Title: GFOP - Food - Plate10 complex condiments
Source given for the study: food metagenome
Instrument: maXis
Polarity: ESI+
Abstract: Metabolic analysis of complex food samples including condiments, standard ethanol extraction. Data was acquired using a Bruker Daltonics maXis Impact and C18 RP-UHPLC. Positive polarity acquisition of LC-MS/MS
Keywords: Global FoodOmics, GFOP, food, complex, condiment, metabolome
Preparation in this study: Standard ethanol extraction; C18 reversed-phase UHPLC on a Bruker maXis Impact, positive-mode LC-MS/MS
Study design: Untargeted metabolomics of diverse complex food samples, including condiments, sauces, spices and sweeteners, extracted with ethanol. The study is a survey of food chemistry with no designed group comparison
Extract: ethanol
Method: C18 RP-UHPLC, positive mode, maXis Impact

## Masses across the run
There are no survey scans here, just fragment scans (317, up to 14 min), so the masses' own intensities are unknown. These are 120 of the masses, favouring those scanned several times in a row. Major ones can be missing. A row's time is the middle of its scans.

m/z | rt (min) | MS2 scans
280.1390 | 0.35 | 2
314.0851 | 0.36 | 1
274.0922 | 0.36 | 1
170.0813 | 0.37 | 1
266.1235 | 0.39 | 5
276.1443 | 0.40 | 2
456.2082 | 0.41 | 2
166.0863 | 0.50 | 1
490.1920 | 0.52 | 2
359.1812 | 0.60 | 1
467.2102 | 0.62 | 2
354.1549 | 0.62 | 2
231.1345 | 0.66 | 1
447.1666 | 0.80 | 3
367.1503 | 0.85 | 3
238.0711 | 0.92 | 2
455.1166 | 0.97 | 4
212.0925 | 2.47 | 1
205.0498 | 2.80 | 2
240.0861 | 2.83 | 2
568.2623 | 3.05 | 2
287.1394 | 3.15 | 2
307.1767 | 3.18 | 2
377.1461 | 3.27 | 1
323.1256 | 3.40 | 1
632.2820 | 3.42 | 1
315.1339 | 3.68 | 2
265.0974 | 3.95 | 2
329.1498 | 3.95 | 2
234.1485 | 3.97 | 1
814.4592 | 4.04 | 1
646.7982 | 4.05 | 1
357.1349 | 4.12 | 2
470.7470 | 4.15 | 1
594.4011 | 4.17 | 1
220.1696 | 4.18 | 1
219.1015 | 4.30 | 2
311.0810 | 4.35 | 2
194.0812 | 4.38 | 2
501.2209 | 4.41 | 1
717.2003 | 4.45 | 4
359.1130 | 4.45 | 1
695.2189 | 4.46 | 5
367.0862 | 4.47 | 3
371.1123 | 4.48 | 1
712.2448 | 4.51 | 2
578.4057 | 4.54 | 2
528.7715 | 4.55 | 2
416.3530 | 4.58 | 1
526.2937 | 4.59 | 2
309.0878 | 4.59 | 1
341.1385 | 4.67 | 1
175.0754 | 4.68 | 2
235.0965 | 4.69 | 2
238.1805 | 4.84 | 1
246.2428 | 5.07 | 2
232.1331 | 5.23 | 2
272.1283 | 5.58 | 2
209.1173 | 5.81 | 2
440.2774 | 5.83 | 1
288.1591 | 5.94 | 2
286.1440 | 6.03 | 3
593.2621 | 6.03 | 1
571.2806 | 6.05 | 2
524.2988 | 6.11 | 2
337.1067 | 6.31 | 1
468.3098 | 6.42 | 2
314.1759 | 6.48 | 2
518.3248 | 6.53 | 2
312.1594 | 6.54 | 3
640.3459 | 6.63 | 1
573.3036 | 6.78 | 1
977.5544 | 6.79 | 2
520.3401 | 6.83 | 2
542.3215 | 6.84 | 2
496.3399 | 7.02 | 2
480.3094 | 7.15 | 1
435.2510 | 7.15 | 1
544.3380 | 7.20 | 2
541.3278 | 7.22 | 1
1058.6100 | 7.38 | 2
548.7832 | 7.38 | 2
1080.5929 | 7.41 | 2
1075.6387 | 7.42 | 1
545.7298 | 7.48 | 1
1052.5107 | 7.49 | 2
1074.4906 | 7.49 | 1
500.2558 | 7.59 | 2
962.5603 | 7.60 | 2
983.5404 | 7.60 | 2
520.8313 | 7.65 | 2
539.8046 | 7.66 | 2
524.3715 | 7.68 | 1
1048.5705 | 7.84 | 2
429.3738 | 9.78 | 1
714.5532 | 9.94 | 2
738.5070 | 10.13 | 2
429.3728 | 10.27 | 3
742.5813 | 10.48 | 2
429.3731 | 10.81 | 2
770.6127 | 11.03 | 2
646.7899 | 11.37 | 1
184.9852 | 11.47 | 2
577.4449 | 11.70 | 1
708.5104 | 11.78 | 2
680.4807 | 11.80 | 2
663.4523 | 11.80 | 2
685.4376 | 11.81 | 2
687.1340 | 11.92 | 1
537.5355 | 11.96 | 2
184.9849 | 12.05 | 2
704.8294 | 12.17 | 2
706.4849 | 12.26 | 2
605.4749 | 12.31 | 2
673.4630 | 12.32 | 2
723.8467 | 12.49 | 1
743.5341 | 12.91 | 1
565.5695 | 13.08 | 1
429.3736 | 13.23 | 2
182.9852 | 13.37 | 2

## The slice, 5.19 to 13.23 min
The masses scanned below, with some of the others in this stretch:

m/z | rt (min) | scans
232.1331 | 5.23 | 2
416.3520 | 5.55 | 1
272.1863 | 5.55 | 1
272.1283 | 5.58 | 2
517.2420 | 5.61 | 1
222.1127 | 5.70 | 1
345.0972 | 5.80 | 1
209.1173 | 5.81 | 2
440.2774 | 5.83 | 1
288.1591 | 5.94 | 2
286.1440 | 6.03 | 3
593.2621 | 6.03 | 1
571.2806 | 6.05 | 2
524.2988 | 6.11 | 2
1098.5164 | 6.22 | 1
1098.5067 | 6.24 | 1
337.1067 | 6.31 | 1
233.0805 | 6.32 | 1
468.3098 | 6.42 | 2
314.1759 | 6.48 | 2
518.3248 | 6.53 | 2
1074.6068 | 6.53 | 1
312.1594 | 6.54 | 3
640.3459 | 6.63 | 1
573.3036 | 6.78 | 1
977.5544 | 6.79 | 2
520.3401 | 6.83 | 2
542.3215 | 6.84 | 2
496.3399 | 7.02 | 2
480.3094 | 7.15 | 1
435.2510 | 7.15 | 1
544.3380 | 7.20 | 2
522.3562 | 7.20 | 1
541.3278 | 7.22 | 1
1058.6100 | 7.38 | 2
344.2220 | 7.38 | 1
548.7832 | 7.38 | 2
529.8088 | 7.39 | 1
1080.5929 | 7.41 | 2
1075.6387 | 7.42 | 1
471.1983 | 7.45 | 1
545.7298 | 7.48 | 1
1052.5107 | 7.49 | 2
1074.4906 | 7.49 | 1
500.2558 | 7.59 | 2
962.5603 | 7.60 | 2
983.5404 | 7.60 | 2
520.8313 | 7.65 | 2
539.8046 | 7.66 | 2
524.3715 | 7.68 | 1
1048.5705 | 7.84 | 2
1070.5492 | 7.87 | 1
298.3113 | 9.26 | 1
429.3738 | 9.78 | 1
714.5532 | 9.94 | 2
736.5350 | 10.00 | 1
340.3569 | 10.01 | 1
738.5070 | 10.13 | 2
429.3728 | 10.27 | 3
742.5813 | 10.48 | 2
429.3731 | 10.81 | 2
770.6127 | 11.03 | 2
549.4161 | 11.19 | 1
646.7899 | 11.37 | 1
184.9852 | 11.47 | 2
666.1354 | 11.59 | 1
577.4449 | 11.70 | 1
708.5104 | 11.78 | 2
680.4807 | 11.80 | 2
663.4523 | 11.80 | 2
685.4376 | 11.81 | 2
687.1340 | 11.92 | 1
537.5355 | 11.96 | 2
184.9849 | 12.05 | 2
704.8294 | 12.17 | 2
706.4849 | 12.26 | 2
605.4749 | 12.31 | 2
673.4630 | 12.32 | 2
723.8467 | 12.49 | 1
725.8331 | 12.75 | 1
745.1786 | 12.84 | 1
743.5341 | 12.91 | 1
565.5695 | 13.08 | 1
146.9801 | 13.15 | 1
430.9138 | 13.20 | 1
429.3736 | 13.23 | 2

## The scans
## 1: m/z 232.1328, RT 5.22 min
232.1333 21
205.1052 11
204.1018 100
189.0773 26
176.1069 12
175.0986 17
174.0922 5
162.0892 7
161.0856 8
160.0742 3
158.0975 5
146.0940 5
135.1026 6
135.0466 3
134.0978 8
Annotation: Best ion formula, uncertain: C14H18NO2+. Another ion of the same compound would help confirm this. Confidence 0.72.
Peak formulas, by exact mass:
  232.1333 = C14H18NO2+ precursor
  204.1018 = C12H14NO2+ (loss of C2H4)
  176.1069 = C11H14NO+ (loss of C3H4O)
  175.0986 = C11H13NO+•
  174.0922 = C11H12NO+ (loss of C3H6O)
  158.0975 = C11H12N+ (loss of C3H6O2)

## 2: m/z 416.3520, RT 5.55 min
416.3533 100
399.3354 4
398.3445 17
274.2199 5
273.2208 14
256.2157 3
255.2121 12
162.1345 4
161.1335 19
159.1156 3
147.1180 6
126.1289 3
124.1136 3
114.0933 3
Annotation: Best ion formula, uncertain: C27H46NO2+. This spectrum alone may not be enough to confirm it.

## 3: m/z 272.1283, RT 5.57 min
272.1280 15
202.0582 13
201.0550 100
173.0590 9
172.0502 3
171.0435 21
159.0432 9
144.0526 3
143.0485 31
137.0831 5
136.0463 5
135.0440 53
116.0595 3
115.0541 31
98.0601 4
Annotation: Neutral formula C16H17NO3 ([M+H]+); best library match Piperyline, SMILES O=C(C=CC=Cc1ccc2c(c1)OCO2)N1CCCC1. Isomers are not excluded.
Peak formulas, by exact mass:
  272.1280 = C16H18NO3+ precursor
  201.0550 = C12H9O3+ (piece *C(=O)C=CC=Cc1ccc2c(c1)OCO2)
  173.0590 = C11H9O2+ (piece *C=CC=Cc1ccc2c(c1)OCO2)
  171.0435 = C11H7O2+ (loss of C5H11NO)
  159.0432 = C10H7O2+ (loss of C6H11NO)
  143.0485 = C10H7O+ (loss of C6H11NO2)
  135.0440 = C8H7O2+ (loss of C8H11NO)
  115.0541 = C9H7+ (loss of C7H11NO3)
  98.0601 = C5H8NO+ (piece *C(=O)N1CCCC1)

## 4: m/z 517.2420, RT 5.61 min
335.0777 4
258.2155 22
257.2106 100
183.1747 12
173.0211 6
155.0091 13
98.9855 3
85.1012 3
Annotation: A weak lead: LPI 12:0, C21H41O12P, [M+H]+. Confidence 0.67.
Peak formulas, by exact mass:
  257.2106 = C15H29O3+
  183.1747 = C12H23O+
  173.0211 = C3H10O6P+

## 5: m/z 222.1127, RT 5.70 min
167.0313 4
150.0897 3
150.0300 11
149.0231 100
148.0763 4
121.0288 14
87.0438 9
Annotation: Ion formula C12H16NO3+; adduct and structure open. Confidence 0.99.
Peak formulas, by exact mass:
  149.0231 = C8H5O3+ (loss of C4H11N)
  148.0763 = C9H10NO+ (loss of C3H6O2)
  121.0288 = C7H5O2+ (loss of C5H11NO)
  87.0438 = C4H7O2+ (loss of C8H9NO)

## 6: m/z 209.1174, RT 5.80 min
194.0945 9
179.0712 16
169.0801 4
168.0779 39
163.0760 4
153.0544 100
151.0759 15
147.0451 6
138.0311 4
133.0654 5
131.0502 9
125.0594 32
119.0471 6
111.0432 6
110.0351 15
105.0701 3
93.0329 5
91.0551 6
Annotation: Ion formula C12H17O3+; adduct and structure open. Confidence 1.00. Likely class: Phenol ethers.
Peak formulas, by exact mass:
  179.0712 = C10H11O3+ (loss of C2H6)
  168.0779 = C9H12O3+•
  163.0760 = C10H11O2+ (loss of C2H6O)
  153.0544 = C8H9O3+ (loss of C4H8)
  151.0759 = C9H11O2+ (loss of C3H6O)
  147.0451 = C9H7O2+
  133.0654 = C9H9O+ (loss of C3H8O2)
  131.0502 = C9H7O+
  125.0594 = C7H9O2+ (loss of C5H8O)
  111.0432 = C6H7O2+ (loss of C6H10O)
  93.0329 = C6H5O+ (loss of C6H12O2)
  91.0551 = C7H7+ (loss of C5H10O3)

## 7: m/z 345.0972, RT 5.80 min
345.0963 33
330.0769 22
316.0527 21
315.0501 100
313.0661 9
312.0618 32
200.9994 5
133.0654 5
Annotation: C18H16O7, [M+H]+: Nevadensin or an isomer (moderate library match). COc1ccc(-c2cc(=O)c3c(O)c(OC)c(O)c(OC)c3o2)cc1.
Peak formulas, by exact mass:
  345.0963 = C18H17O7+ precursor
  315.0501 = C16H11O7+ (loss of C2H6)
  312.0618 = C17H12O6+•
  133.0654 = C9H9O+

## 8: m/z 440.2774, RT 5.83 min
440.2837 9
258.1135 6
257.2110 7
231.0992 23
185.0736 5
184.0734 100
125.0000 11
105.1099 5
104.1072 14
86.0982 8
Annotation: Fragments are those of a lysophosphatidylcholine. Mass fits LPC 12:0, C20H42NO7P, as [M+H]+. The spectrum gives chain length, not branching or attachment site.
Peak formulas, by exact mass:
  257.2110 = C15H29O3+ (loss of C5H14NO4P)
  231.0992 = C7H20O6P+
  184.0734 = C5H15NO4P+
  125.0000 = C2H6O4P+
  104.1072 = C5H14NO+

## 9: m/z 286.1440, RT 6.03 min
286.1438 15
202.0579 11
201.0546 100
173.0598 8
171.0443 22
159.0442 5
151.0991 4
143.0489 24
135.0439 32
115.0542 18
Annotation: Piperine, C17H19NO3, [M+H]+, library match (level 2). SMILES O=C(C=CC=Cc1ccc2c(c1)OCO2)N1CCCCC1 Stereochemistry is not determined. Class: Alkaloids and derivatives.
Peak formulas, by exact mass:
  286.1438 = C17H20NO3+ precursor
  201.0546 = C12H9O3+ (piece *C(=O)C=CC=Cc1ccc2c(c1)OCO2)
  173.0598 = C11H9O2+ (piece *C=CC=Cc1ccc2c(c1)OCO2)
  171.0443 = C11H7O2+ (loss of C6H13NO)
  159.0442 = C10H7O2+ (loss of C7H13NO)
  143.0489 = C10H7O+ (loss of C7H13NO2)
  135.0439 = C8H7O2+ (loss of C9H13NO)
  115.0542 = C9H7+ (loss of C8H13NO3)

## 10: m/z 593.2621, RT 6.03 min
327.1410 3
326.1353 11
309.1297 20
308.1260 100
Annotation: Comes out with scan 9, and together they fit one molecule, C17H19NO3, as [M+H]+ there and [2M+Na]+ here. That would make the ion C34H38N2NaO6+.
Peak formulas, by exact mass:
  326.1353 = C17H21NNaO4+
  308.1260 = C17H19NNaO3+

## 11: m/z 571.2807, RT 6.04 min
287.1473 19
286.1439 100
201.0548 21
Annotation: Appears at about the same time as scan 9, and together they fit one molecule, C17H19NO3, as [M+H]+ there and [2M+H]+ here. The ion is then C34H39N2O6+.
Peak formulas, by exact mass:
  286.1439 = C17H20NO3+
  201.0548 = C12H9O3+

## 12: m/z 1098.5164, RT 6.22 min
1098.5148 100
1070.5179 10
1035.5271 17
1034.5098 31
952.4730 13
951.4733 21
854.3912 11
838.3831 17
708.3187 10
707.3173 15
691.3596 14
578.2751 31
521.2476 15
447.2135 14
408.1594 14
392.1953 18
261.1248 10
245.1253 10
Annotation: Ion formula C56H76N9O10S2+; adduct and structure open. Confidence 0.92.
Peak formulas, by exact mass:
  1098.5148 = C56H76N9O10S2+ precursor
  1070.5179 = C55H76N9O9S2+ (loss of CO)
  1035.5271 = C55H73N9O9S+•

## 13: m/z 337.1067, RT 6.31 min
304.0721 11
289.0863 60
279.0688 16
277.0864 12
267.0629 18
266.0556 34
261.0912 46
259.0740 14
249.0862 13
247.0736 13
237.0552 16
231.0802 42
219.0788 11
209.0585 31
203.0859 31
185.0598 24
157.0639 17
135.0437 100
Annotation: Level 2: Sesamin | C20H18O6 | [M+H-H2O]+ | c1cc2c(cc1C1OCC3C(c4ccc5c(c4)OCO5)OCC13)OCO2. Compound class: Lignans, neolignans and related compounds / Furanoid lignans.
Peak formulas, by exact mass:
  304.0721 = C19H12O4+•
  289.0863 = C19H13O3+ (loss of CH4O2)
  277.0864 = C18H13O3+ (loss of C2H4O2)
  261.0912 = C18H13O2+ (loss of C2H4O3)
  237.0552 = C15H9O3+ (loss of C5H8O2)
  231.0802 = C17H11O+ (loss of C3H6O4)
  203.0859 = C16H11+ (loss of C4H6O5)
  185.0598 = C12H9O2+ (loss of C8H8O3)
  135.0437 = C8H7O2+

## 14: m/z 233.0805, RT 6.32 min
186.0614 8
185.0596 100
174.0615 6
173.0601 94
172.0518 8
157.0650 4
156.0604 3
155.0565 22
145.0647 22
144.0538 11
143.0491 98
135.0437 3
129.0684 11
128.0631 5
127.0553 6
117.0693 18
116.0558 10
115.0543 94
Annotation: Ion formula C13H13O4+; adduct and structure open. Confidence 0.99.
Peak formulas, by exact mass:
  185.0596 = C12H9O2+ (loss of CH4O2)
  173.0601 = C11H9O2+ (loss of C2H4O2)
  145.0647 = C10H9O+ (loss of C3H4O3)
  143.0491 = C10H7O+ (loss of C3H6O3)
  117.0693 = C9H9+ (loss of C4H4O4)
  115.0543 = C9H7+ (loss of C4H6O4)
Structure candidates for C13H12O4 [M+H]+, most likely first:
  6% methyl (2E,4E)-5-(1,3-benzodioxol-5-yl)penta-2,4-dienoate, COC(=O)C=CC=Cc1ccc2c(c1)OCO2
  4% O=C1CC2Cc3cc4c(cc3CC2O1)OCO4
  4% 5-(1,3-benzodioxol-5-yl)-3-methylpenta-2,4-dienoic acid, CC(C=Cc1ccc2c(c1)OCO2)=CC(=O)O
  86% not listed

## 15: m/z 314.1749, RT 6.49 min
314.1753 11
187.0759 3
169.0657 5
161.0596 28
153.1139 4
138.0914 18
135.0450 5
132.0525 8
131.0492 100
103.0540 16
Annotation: Ion formula C19H24NO3+; adduct and structure open. Confidence 1.00. Likely class: Benzodioxoles.
Peak formulas, by exact mass:
  314.1753 = C19H24NO3+ precursor
  169.0657 = C12H9O+ (loss of C7H15NO2)
  161.0596 = C10H9O2+ (loss of C9H15NO)
  138.0914 = C8H12NO+ (loss of C11H12O2)
  135.0450 = C8H7O2+ (loss of C11H17NO)
  131.0492 = C9H7O+ (loss of C10H17NO2)
  103.0540 = C8H7+

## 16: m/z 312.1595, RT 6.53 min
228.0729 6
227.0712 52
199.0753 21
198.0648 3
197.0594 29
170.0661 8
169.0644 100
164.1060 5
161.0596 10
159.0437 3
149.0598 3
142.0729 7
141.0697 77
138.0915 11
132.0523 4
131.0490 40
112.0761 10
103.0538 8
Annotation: Likely Piperettine, O=C(C=CC=CC=Cc1ccc2c(c1)OCO2)N1CCCCC1 (C19H21NO3, [M+H]+). Confidence 0.71.
Peak formulas, by exact mass:
  227.0712 = C14H11O3+ (piece *C(=O)C=CC=CC=Cc1ccc2c(c1)OCO2)
  199.0753 = C13H11O2+ (piece *C=CC=CC=Cc1ccc2c(c1)OCO2)
  197.0594 = C13H9O2+ (loss of C6H13NO)
  169.0644 = C12H9O+ (loss of C7H13NO2)
  161.0596 = C10H9O2+ (loss of C9H13NO)
  141.0697 = C11H9+ (loss of C8H13NO3)
  138.0915 = C8H12NO+ (piece *C=CC(=O)N1CCCCC1)
  131.0490 = C9H7O+ (loss of C10H15NO2)
  112.0761 = C6H10NO+ (piece *C(=O)N1CCCCC1)
  103.0538 = C8H7+
Structure candidates for C19H21NO3 [M+H]+, most likely first:
  71% Piperettine, O=C(C=CC=CC=Cc1ccc2c(c1)OCO2)N1CCCCC1
  29% not listed

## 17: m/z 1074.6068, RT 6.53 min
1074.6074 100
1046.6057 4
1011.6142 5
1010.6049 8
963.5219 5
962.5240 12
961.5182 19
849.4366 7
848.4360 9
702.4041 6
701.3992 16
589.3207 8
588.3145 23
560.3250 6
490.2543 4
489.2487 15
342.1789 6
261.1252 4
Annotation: C56H84N9O10S+; most likely C56H83N9O10S as [M+H]+. No structure assigned. Confidence 0.97. Likely class: Carboxylic acids and derivatives.
Peak formulas, by exact mass:
  1074.6074 = C56H84N9O10S+ precursor
  1010.6049 = C55H80N9O9+ (loss of CH4OS)
  962.5240 = C54H72N7O7S+
  961.5182 = C50H73N8O9S+ (loss of C6H11NO)
Structure candidates for C56H83N9O10S [M+H]+, most likely first:
  49% CCC(C)C1N=C(O)C(CC(C)C)N=C(O)C(CC[S+](C)[O-])N=C(O)C(C(C)CC)N=C(O)C(C(C)C)N=C(O)C(Cc2ccccc2)N=C(O)C(Cc2ccccc2)N=C(O)C2CCCN2C(=O)C2CCCN2C1=O
  18% Cyclolinopeptide C, CCC(C)C1NC(=O)C(CC[S+](C)[O-])NC(=O)C(C(C)CC)NC(=O)C(C(C)C)NC(=O)C(Cc2ccccc2)NC(=O)C(Cc2ccccc2)NC(=O)C2CCCN2C(=O)C2CCCN2C(=O)C(C(C)CC)NC1=O
  33% not listed

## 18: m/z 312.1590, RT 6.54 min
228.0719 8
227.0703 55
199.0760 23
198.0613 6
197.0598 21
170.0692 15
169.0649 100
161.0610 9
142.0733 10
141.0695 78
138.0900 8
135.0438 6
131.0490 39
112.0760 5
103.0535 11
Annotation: Ion formula C19H22NO3+; adduct and structure open. Confidence 1.00. Likely class: Benzodioxoles.
Peak formulas, by exact mass:
  227.0703 = C14H11O3+ (loss of C5H11N)
  199.0760 = C13H11O2+ (loss of C6H11NO)
  197.0598 = C13H9O2+ (loss of C6H13NO)
  169.0649 = C12H9O+ (loss of C7H13NO2)
  141.0695 = C11H9+ (loss of C8H13NO3)
  135.0438 = C8H7O2+ (loss of C11H15NO)
  131.0490 = C9H7O+ (loss of C10H15NO2)
  112.0760 = C6H10NO+
  103.0535 = C8H7+

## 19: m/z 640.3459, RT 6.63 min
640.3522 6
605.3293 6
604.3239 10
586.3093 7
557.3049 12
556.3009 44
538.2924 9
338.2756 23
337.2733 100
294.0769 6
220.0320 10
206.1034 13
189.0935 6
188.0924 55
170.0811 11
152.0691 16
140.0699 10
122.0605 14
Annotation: C29H55NO12P+; most likely C29H54NO12P as [M+H]+. No structure assigned. Confidence 0.98. Likely class: Glycerophospholipids.
Peak formulas, by exact mass:
  640.3522 = C29H55NO12P+ precursor
  604.3239 = C29H51NO10P+ (loss of 2 H2O)
  538.2924 = C28H45NO7P+
  337.2733 = C21H37O3+
  294.0769 = C17H12NO4+
  188.0924 = C8H14NO4+
  170.0811 = C8H12NO3+
  140.0699 = C7H10NO2+
  122.0605 = C7H8NO+
Structure candidates for C29H54NO12P [M+H]+, most likely first:
  44% CCCCCC=CCC=CCCCCCCCC(=O)OCC(O)COP(=O)(O)OCCNCC1(O)OCC(O)C(O)C1O
  27% CCCCCC=CCC=CCCCCCCCC(=O)OC(CO)COP(=O)(O)OCCNCC1(O)OCC(O)C(O)C1O
  6% Hexosyl LPE 18:2, CCCCCC=CCC=CCCCCCCCC(=O)OC(CO)COP(=O)(O)OCCNC1OC(CO)C(O)C(O)C1O
  23% not listed

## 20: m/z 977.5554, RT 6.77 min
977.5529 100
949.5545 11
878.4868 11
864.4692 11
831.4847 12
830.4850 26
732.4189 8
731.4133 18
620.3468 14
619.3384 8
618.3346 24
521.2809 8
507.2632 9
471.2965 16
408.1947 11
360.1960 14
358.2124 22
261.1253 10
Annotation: [M+H]+ of C51H76N8O9S; a weak lead is Cyclolinopeptide E, CCC(C)C1NC(=O)C(Cc2ccccc2)NC(=O)C(C(C)CC)NC(=O)C2CCCN2C(=O)C(Cc2ccccc2)NC(=O)C(C(C)C)NC(=O)C(C(C)CC)NC(=O)C(CC[S+](C)[O-])NC1=O or something close to it. Confidence 0.52. Likely class: Carboxylic acids and derivatives.
Peak formulas, by exact mass:
  977.5529 = C51H77N8O9S+ precursor
  949.5545 = C50H77N8O8S+ (loss of CO)
  878.4868 = C46H68N7O8S+ (loss of C5H9NO)
  864.4692 = C45H66N7O8S+ (loss of C6H11NO)

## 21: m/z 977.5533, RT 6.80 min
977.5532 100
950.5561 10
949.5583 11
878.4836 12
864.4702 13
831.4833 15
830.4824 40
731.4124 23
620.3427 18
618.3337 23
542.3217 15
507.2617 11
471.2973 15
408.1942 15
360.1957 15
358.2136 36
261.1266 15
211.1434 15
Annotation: [M+H]+ of C51H76N8O9S; a weak lead is Cyclolinopeptide E, CCC(C)C1NC(=O)C(Cc2ccccc2)NC(=O)C(C(C)CC)NC(=O)C2CCCN2C(=O)C(Cc2ccccc2)NC(=O)C(C(C)C)NC(=O)C(C(C)CC)NC(=O)C(CC[S+](C)[O-])NC1=O or something close to it. Confidence 0.52.
Peak formulas, by exact mass:
  977.5532 = C51H77N8O9S+ precursor
  949.5583 = C50H77N8O8S+ (loss of CO)
  878.4836 = C46H68N7O8S+ (loss of C5H9NO)
  211.1434 = C11H19N2O2+

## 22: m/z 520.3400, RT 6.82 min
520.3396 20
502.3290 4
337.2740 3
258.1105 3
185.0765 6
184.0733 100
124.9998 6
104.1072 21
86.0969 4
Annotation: Level 3: LPC 18:2 | C26H50NO7P | [M+H]+. The chain is known only by its carbons and double bonds.
Peak formulas, by exact mass:
  520.3396 = C26H51NO7P+ precursor
  184.0733 = C5H15NO4P+
  124.9998 = C2H6O4P+
  104.1072 = C5H14NO+

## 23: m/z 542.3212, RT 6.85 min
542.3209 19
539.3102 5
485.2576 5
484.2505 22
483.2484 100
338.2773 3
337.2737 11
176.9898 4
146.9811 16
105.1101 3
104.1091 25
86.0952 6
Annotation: Comes out with scan 22, and together they fit one molecule, C26H50NO7P, as [M+H]+ there and [M+Na]+ here. So this ion is probably C26H50NNaO7P+.
Peak formulas, by exact mass:
  542.3209 = C26H50NNaO7P+ precursor
  483.2484 = C23H41NaO7P+ (loss of C3H9N)
  337.2737 = C21H37O3+
  146.9811 = C2H5NaO4P+

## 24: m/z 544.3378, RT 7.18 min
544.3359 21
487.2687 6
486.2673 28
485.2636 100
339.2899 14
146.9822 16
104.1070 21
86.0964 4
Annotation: C26H52NNaO7P+; most likely C26H52NO7P as [M+Na]+. No structure assigned. Confidence 0.99. Likely class: Glycerophospholipids.
Peak formulas, by exact mass:
  544.3359 = C26H52NNaO7P+ precursor
  485.2636 = C23H43NaO7P+ (loss of C3H9N)
  339.2899 = C21H39O3+
  146.9822 = C2H5NaO4P+
  104.1070 = C5H14NO+

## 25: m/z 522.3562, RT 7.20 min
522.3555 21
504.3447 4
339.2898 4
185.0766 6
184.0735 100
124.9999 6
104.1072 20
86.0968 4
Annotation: Elutes with scan 24, and the two masses fit one molecule, C26H52NO7P, as [M+Na]+ there and [M+H]+ here. Fragments are those of a lysophosphatidylcholine. Mass fits LPC 18:1, C26H52NO7P, as [M+H]+. Double-bond position and branching are not determined.
Peak formulas, by exact mass:
  522.3555 = C26H53NO7P+ precursor
  504.3447 = C26H51NO6P+ (loss of H2O)
  184.0735 = C5H15NO4P+
  124.9999 = C2H6O4P+
  104.1072 = C5H14NO+

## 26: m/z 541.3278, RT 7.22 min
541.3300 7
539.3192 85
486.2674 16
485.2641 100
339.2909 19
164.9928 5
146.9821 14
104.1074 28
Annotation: Mass differences fit C4H8 to 485.2641. By mass alone: 104.1074 C5H14NO+. Often a marker: 104.1074 (choline); isomers are possible.

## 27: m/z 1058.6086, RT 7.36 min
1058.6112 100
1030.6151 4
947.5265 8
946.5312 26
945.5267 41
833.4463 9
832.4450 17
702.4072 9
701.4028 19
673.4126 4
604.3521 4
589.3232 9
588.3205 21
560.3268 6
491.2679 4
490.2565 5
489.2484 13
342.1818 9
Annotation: C56H84N9O9S+; most likely C56H83N9O9S as [M+H]+. No structure assigned. Confidence 0.91. Likely class: Carboxylic acids and derivatives.
Peak formulas, by exact mass:
  1058.6112 = C56H84N9O9S+ precursor
  1030.6151 = C55H84N9O8S+ (loss of CO)
  946.5312 = C50H74N8O8S+•
  945.5267 = C50H73N8O8S+ (loss of C6H11NO)
Structure candidates for C56H83N9O9S [M+H]+, most likely first:
  47% Cyclolinopeptide B, CCC(C)C1NC(=O)C(C(C)C)NC(=O)C(Cc2ccccc2)NC(=O)C(Cc2ccccc2)NC(=O)C2CCCN2C(=O)C2CCCN2C(=O)C(C(C)CC)NC(=O)C(CC(C)C)NC(=O)C(CCSC)NC1=O
  13% CCC(C)C1NC(=O)C(CCSC)NC(=O)C(C(C)CC)NC(=O)C(C(C)C)NC(=O)C(Cc2ccccc2)NC(=O)C(Cc2ccccc2)NC(=O)C2CCCN2C(=O)C2CCCN2C(=O)C(C(C)CC)NC1=O
  40% not listed

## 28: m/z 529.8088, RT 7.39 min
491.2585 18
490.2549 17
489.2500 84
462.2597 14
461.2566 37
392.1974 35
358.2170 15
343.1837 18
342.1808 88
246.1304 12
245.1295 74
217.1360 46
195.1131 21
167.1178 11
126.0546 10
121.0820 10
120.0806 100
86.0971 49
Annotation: By mass alone: 120.0806 C8H10N+, 86.0971 C5H12N+. Often a marker: 120.0806 (phenylalanine immonium), 86.0971 (leucine or isoleucine immonium); isomers are possible.

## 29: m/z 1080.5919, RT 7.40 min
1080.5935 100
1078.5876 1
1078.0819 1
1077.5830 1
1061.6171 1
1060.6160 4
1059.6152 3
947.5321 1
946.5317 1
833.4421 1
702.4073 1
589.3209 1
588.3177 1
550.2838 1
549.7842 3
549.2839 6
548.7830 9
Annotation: Comes out with scan 27, and together they fit one molecule, C56H83N9O9S, as [M+H]+ there and [M+Na]+ here. That would make the ion C56H83N9NaO9S+.

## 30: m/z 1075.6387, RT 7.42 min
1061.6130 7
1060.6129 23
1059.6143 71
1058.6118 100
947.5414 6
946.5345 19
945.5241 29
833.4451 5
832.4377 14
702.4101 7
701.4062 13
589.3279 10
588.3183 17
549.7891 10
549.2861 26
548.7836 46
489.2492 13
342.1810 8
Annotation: Appears at about the same time as scan 27, and together they fit one molecule, C56H83N9O9S, as [M+H]+ there and [M+NH4]+ here. So this ion is probably C56H87N10O9S+.
Peak formulas, by exact mass:
  1060.6129 = C55H84N10O9S+•
  1059.6143 = C56H85N9O9S+•
  1058.6118 = C56H84N9O9S+ (loss of NH3)
  947.5414 = C50H75N8O8S+ (loss of C6H12N2O)
  945.5241 = C50H73N8O8S+ (loss of C6H14N2O)

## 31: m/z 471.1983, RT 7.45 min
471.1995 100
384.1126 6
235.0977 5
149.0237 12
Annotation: Best ion formula, uncertain: C24H32NaO8+. Confidence 0.80.
Peak formulas, by exact mass:
  471.1995 = C24H32NaO8+ precursor
  235.0977 = C13H15O4+
  149.0237 = C8H5O3+

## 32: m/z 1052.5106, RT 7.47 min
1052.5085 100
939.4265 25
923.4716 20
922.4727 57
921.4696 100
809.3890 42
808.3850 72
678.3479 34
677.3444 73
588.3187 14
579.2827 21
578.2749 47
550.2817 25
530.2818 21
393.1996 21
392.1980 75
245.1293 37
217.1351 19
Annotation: C55H74N9O8S2+; most likely C55H73N9O8S2 as [M+H]+. No structure assigned. Confidence 0.95. Likely class: Carboxylic acids and derivatives.
Structure candidates for C55H73N9O8S2 [M+H]+, most likely first:
  16% CCC(C)C1NC(=O)C(CCSC)NC(=O)C(C(C)C)NC(=O)C(Cc2c[nH]c3ccccc23)NC(=O)C(Cc2ccccc2)NC(=O)C(Cc2ccccc2)NC(=O)C2CCCN2C(=O)C(CCSC)NC1=O (in silico)
  4% CSCCC1N=C(O)C(CC(C)C)N=C(O)C(CCSC)N=C(O)C(C(C)C)N=C(O)C(Cc2c[nH]c3ccccc23)N=C(O)C(Cc2ccccc2)N=C(O)C(Cc2ccccc2)N=C(O)C2CCCN2C1=O
  80% not listed

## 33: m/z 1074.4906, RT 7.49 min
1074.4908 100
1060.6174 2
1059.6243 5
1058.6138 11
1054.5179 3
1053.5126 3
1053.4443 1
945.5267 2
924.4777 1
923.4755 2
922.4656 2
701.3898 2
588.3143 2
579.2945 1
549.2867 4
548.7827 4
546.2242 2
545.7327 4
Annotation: Appears at about the same time as scan 32, and together they fit one molecule, C55H73N9O8S2, as [M+H]+ there and [M+Na]+ here. The ion is then C55H73N9NaO8S2+.

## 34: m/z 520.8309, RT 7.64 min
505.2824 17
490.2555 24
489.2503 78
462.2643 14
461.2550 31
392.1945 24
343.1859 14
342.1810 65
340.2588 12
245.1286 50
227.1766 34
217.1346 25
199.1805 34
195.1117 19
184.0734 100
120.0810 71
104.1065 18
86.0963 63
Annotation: By mass alone: 120.0810 C8H10N+, 104.1065 C5H14NO+, 86.0963 C5H12N+. Often a marker: 120.0810 (phenylalanine immonium), 104.1065 (choline); isomers are possible.

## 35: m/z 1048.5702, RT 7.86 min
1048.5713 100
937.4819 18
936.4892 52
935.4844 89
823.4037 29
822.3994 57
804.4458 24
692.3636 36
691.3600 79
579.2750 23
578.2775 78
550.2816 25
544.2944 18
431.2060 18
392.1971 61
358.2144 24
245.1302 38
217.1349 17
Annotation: [M+H]+ of C57H77N9O8S; a weak lead is CCC(C)C1NC(=O)C(Cc2c[nH]c3ccccc23)NC(=O)C(Cc2ccccc2)NC(=O)C(Cc2ccccc2)NC(=O)C2CCCN2C(=O)C(CC(C)C)NC(=O)C(CC(C)C)NC(=O)C(CCSC)NC1=O or something close to it. Confidence 0.52. Likely class: Carboxylic acids and derivatives.
Peak formulas, by exact mass:
  1048.5713 = C57H78N9O8S+ precursor
  937.4819 = C54H65N8O5S+
  936.4892 = C51H68N8O7S+•
  935.4844 = C51H67N8O7S+ (loss of C6H11NO)
Structure candidates for C57H77N9O8S [M+H]+, most likely first:
  18% CCC(C)C1NC(=O)C(Cc2c[nH]c3ccccc23)NC(=O)C(Cc2ccccc2)NC(=O)C(Cc2ccccc2)NC(=O)C2CCCN2C(=O)C(CC(C)C)NC(=O)C(CC(C)C)NC(=O)C(CCSC)NC1=O
  8% CCC(C)C1NC(=O)C(Cc2c[nH]c3ccccc23)NC(=O)C(Cc2ccccc2)NC(=O)C(Cc2ccccc2)NC(=O)C2CCCN2C(=O)C(C(C)CC)NC(=O)C(C(C)CC)NC(=O)C(CCSC)NC1=O (in silico)
  74% not listed

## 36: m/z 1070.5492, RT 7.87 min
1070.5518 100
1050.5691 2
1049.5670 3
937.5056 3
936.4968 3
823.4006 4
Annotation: Elutes with scan 35, and the two masses fit one molecule, C57H77N9O8S, as [M+H]+ there and [M+Na]+ here. [M+Na]+ of C57H77N9O8S; a weak lead is CCC(C)C1NC(=O)C(Cc2c[nH]c3ccccc23)NC(=O)C(Cc2ccccc2)NC(=O)C(Cc2ccccc2)NC(=O)C2CCCN2C(=O)C(CC(C)C)NC(=O)C(CC(C)C)NC(=O)C(CCSC)NC1=O or something close to it. Another ion of the same compound would help confirm this. Confidence 0.51.

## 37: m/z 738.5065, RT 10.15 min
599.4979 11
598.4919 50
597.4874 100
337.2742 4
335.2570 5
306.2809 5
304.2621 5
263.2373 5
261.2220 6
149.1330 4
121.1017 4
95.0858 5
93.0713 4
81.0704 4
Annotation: PE 36:5, C41H72NO8P, [M+H]+; phosphatidylethanolamine by its class-specific fragments.
Peak formulas, by exact mass:
  597.4874 = C39H65O4+ (loss of C2H8NO4P)
  335.2570 = C21H35O3+
  263.2373 = C18H31O+
  261.2220 = C18H29O+
  121.1017 = C9H13+
  95.0858 = C7H11+

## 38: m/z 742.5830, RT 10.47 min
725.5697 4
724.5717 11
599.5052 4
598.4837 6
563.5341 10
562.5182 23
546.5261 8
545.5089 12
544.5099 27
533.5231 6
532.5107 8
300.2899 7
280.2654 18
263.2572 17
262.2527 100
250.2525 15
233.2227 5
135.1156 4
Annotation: C42H80NO9+; most likely C42H79NO9 as [M+H]+. No structure assigned. Confidence 0.98. Likely class: Sphingolipids.
Peak formulas, by exact mass:
  724.5717 = C42H78NO8+ (loss of H2O)
  562.5182 = C36H68NO3+ (loss of C6H12O6)
  546.5261 = C36H68NO2+ (loss of C6H12O7)
  545.5089 = C40H65+
  544.5099 = C36H66NO2+ (loss of C6H14O7)
  532.5107 = C35H66NO2+
  300.2899 = C18H38NO2+
  262.2527 = C18H32N+
  250.2525 = C17H32N+

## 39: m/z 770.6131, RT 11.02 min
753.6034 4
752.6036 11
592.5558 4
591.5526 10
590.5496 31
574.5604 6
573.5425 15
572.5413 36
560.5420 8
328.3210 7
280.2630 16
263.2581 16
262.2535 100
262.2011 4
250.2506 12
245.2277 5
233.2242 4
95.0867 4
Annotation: [M+H]+ of HexCer 38:2;O3, C44H83NO9. Confidence 0.99.
Peak formulas, by exact mass:
  752.6036 = C44H82NO8+ (loss of H2O)
  590.5496 = C38H72NO3+ (loss of C6H12O6)
  572.5413 = C38H70NO2+ (loss of C6H14O7)
  560.5420 = C37H70NO2+
  328.3210 = C20H42NO2+
  280.2630 = C18H34NO+
  262.2535 = C18H32N+

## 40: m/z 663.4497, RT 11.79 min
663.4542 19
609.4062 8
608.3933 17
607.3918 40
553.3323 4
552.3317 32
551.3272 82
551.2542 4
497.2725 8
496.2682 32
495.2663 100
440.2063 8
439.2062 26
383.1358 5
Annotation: Likely Tris(2,4-di-tert-butylphenyl)phosphate, CC(C)(C)c1ccc(OP(=O)(Oc2ccc(C(C)(C)C)cc2C(C)(C)C)Oc2ccc(C(C)(C)C)cc2C(C)(C)C)c(C(C)(C)C)c1 (C42H63O4P, [M+H]+). Confidence 0.84. Likely class: Organic phosphoric acids and derivatives.
Peak formulas, by exact mass:
  663.4542 = C42H64O4P+ precursor
  609.4062 = C38H58O4P+ (loss of C4H6)
  607.3918 = C38H56O4P+ (loss of C4H8)
  551.3272 = C34H48O4P+ (loss of C8H16)
  495.2663 = C30H40O4P+ (loss of C12H24)
Structure candidates for C42H63O4P [M+H]+, most likely first:
  84% Tris(2,4-di-tert-butylphenyl)phosphate, CC(C)(C)c1ccc(OP(=O)(Oc2ccc(C(C)(C)C)cc2C(C)(C)C)Oc2ccc(C(C)(C)C)cc2C(C)(C)C)c(C(C)(C)C)c1
  16% not listed

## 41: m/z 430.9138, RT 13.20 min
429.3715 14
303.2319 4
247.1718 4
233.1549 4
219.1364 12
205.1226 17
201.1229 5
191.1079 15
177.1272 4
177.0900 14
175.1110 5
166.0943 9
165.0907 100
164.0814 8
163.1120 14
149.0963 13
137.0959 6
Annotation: Likely salt cluster ion. A better scan would help confirm this. Confidence 0.83.

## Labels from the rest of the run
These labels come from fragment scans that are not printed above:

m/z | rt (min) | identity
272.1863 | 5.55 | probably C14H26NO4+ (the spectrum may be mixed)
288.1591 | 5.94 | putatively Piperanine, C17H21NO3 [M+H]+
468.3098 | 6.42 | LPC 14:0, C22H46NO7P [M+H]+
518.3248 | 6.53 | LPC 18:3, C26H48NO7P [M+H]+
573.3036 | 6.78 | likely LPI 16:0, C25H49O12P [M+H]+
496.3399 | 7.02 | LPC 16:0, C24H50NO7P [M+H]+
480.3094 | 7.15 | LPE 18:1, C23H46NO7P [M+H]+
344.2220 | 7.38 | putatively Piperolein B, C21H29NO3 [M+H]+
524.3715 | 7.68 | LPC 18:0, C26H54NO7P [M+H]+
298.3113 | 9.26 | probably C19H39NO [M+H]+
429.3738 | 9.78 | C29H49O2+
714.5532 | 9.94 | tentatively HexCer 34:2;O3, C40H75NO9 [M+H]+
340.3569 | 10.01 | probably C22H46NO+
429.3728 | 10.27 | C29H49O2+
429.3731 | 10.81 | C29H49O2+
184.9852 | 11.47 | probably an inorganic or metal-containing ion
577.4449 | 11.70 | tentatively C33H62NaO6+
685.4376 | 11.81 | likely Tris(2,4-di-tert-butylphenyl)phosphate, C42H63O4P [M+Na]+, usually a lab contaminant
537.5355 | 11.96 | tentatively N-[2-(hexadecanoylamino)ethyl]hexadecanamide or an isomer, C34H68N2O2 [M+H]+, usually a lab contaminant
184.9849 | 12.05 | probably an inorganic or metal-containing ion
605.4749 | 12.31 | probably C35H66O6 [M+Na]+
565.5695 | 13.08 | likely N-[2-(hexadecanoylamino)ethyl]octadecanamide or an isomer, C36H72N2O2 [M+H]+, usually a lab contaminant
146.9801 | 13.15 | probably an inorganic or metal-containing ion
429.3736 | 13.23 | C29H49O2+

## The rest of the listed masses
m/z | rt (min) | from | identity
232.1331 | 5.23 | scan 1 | tentatively C14H18NO2+
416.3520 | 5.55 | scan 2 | tentatively C27H46NO2+
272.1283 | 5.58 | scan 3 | putatively Piperyline, C16H17NO3 [M+H]+
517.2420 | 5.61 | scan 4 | tentatively LPI 12:0, C21H41O12P [M+H]+, often an added standard
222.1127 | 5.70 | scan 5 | C12H16NO3+
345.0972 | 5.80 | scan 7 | tentatively Nevadensin or an isomer, C18H16O7 [M+H]+
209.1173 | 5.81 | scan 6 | C12H17O3+
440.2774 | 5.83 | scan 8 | LPC 12:0, C20H42NO7P [M+H]+
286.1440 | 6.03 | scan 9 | putatively Piperine, C17H19NO3 [M+H]+
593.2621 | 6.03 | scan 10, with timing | probably [2M+Na]+ of the molecule that gives 286.1440 (putatively Piperine)
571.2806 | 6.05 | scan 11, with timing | probably [2M+H]+ of the molecule that gives 286.1440 (putatively Piperine)
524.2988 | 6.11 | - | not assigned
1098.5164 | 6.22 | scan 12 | C56H76N9O10S2+
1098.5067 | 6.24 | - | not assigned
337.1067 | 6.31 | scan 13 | putatively Sesamin, C20H18O6 [M+H-H2O]+
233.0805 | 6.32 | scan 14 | C13H13O4+
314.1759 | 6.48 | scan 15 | C19H24NO3+
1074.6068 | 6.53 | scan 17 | probably C56H83N9O10S [M+H]+
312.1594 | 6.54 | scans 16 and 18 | likely Piperettine, C19H21NO3 [M+H]+
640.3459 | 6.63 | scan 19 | probably C29H54NO12P [M+H]+
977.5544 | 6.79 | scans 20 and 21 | tentatively Cyclolinopeptide E or an isomer, C51H76N8O9S [M+H]+
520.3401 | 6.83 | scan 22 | LPC 18:2, C26H50NO7P [M+H]+
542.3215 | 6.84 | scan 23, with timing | probably [M+Na]+ of the molecule that gives 520.3401 (LPC 18:2)
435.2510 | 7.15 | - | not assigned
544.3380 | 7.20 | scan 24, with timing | probably [M+Na]+ of the molecule that gives 522.3562 (LPC 18:1)
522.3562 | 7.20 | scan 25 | LPC 18:1, C26H52NO7P [M+H]+
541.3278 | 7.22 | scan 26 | not assigned
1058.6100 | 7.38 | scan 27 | probably C56H83N9O9S [M+H]+
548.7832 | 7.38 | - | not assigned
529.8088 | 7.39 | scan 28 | not assigned
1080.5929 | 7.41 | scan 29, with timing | probably [M+Na]+ of the molecule that gives 1058.6100 (C56H83N9O9S)
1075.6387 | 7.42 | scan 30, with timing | probably [M+NH4]+ of the molecule that gives 1058.6100 (C56H83N9O9S)
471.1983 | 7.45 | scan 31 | tentatively C24H32NaO8+
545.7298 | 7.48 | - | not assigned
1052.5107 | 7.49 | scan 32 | probably C55H73N9O8S2 [M+H]+
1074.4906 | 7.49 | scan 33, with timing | probably [M+Na]+ of the molecule that gives 1052.5107 (C55H73N9O8S2)
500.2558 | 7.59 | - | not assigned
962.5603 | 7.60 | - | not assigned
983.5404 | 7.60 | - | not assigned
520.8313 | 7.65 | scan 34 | not assigned
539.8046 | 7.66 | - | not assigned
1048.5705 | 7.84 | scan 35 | tentatively CCC(C)C1NC(=O)C(Cc2c[nH]c3ccccc23)NC(=O)C(Cc2ccccc2)NC(=O)C(Cc2ccccc2)NC(=O)C2CCCN2C(=O)C(CC(C)C)NC(=O)C(CC(C)C)NC(=O)C(CCSC)NC1=O or an isomer, C57H77N9O8S [M+H]+
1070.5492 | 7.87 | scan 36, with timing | probably [M+Na]+ of the molecule that gives 1048.5705 (C57H77N9O8S)
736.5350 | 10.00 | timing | probably [M+Na]+ of the molecule that gives 714.5532 (tentatively HexCer 34:2;O3)
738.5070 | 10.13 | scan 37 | PE 36:5, C41H72NO8P [M+H]+
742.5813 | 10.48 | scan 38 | probably C42H79NO9 [M+H]+
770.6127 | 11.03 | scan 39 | HexCer 38:2;O3, C44H83NO9 [M+H]+
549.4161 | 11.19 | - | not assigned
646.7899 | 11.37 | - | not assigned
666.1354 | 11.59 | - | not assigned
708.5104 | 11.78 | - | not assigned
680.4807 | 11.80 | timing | probably [M+NH4]+ of the molecule that gives 663.4523 (likely Tris(2,4-di-tert-butylphenyl)phosphate), usually a lab contaminant
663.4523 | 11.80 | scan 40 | likely Tris(2,4-di-tert-butylphenyl)phosphate, C42H63O4P [M+H]+, usually a lab contaminant
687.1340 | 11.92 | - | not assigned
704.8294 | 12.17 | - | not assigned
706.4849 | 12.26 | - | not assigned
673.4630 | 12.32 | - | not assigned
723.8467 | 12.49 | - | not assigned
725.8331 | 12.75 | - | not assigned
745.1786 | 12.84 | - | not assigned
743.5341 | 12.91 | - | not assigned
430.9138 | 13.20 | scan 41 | probably a salt cluster ion

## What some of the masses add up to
- At 6.03 min, 3 masses probably come from one molecule, putatively Piperine (C17H19NO3): 286.1440 [M+H]+, 571.2806 [2M+H]+ and 593.2621 [2M+Na]+.
- At 6.83 min, 2 masses probably come from one molecule, LPC 18:2 (C26H50NO7P): 520.3401 [M+H]+ and 542.3215 [M+Na]+.
- At 7.20 min, 2 masses probably come from one molecule, LPC 18:1 (C26H52NO7P): 522.3562 [M+H]+ and 544.3380 [M+Na]+.
- At 7.38 min, 3 masses probably come from one molecule, C56H83N9O9S: 1058.6100 [M+H]+, 1080.5929 [M+Na]+ and 1075.6387 [M+NH4]+.
- At 7.49 min, 2 masses probably come from one molecule, C55H73N9O8S2: 1052.5107 [M+H]+ and 1074.4906 [M+Na]+.
- At 7.84 min, 2 masses probably come from one molecule, tentatively CCC(C)C1NC(=O)C(Cc2c[nH]c3ccccc23)NC(=O)C(Cc2ccccc2)NC(=O)C(Cc2ccccc2)NC(=O)C2CCCN2C(=O)C(CC(C)C)NC(=O)C(CC(C)C)NC(=O)C(CCSC)NC1=O or an isomer (C57H77N9O8S): 1048.5705 [M+H]+ and 1070.5492 [M+Na]+.
- At 9.94 min, 2 masses probably come from one molecule, tentatively HexCer 34:2;O3 (C40H75NO9): 714.5532 [M+H]+ and 736.5350 [M+Na]+.
- At 11.80 min, 2 masses probably come from one molecule, likely Tris(2,4-di-tert-butylphenyl)phosphate (C42H63O4P), usually a lab contaminant: 663.4523 [M+H]+ and 680.4807 [M+NH4]+.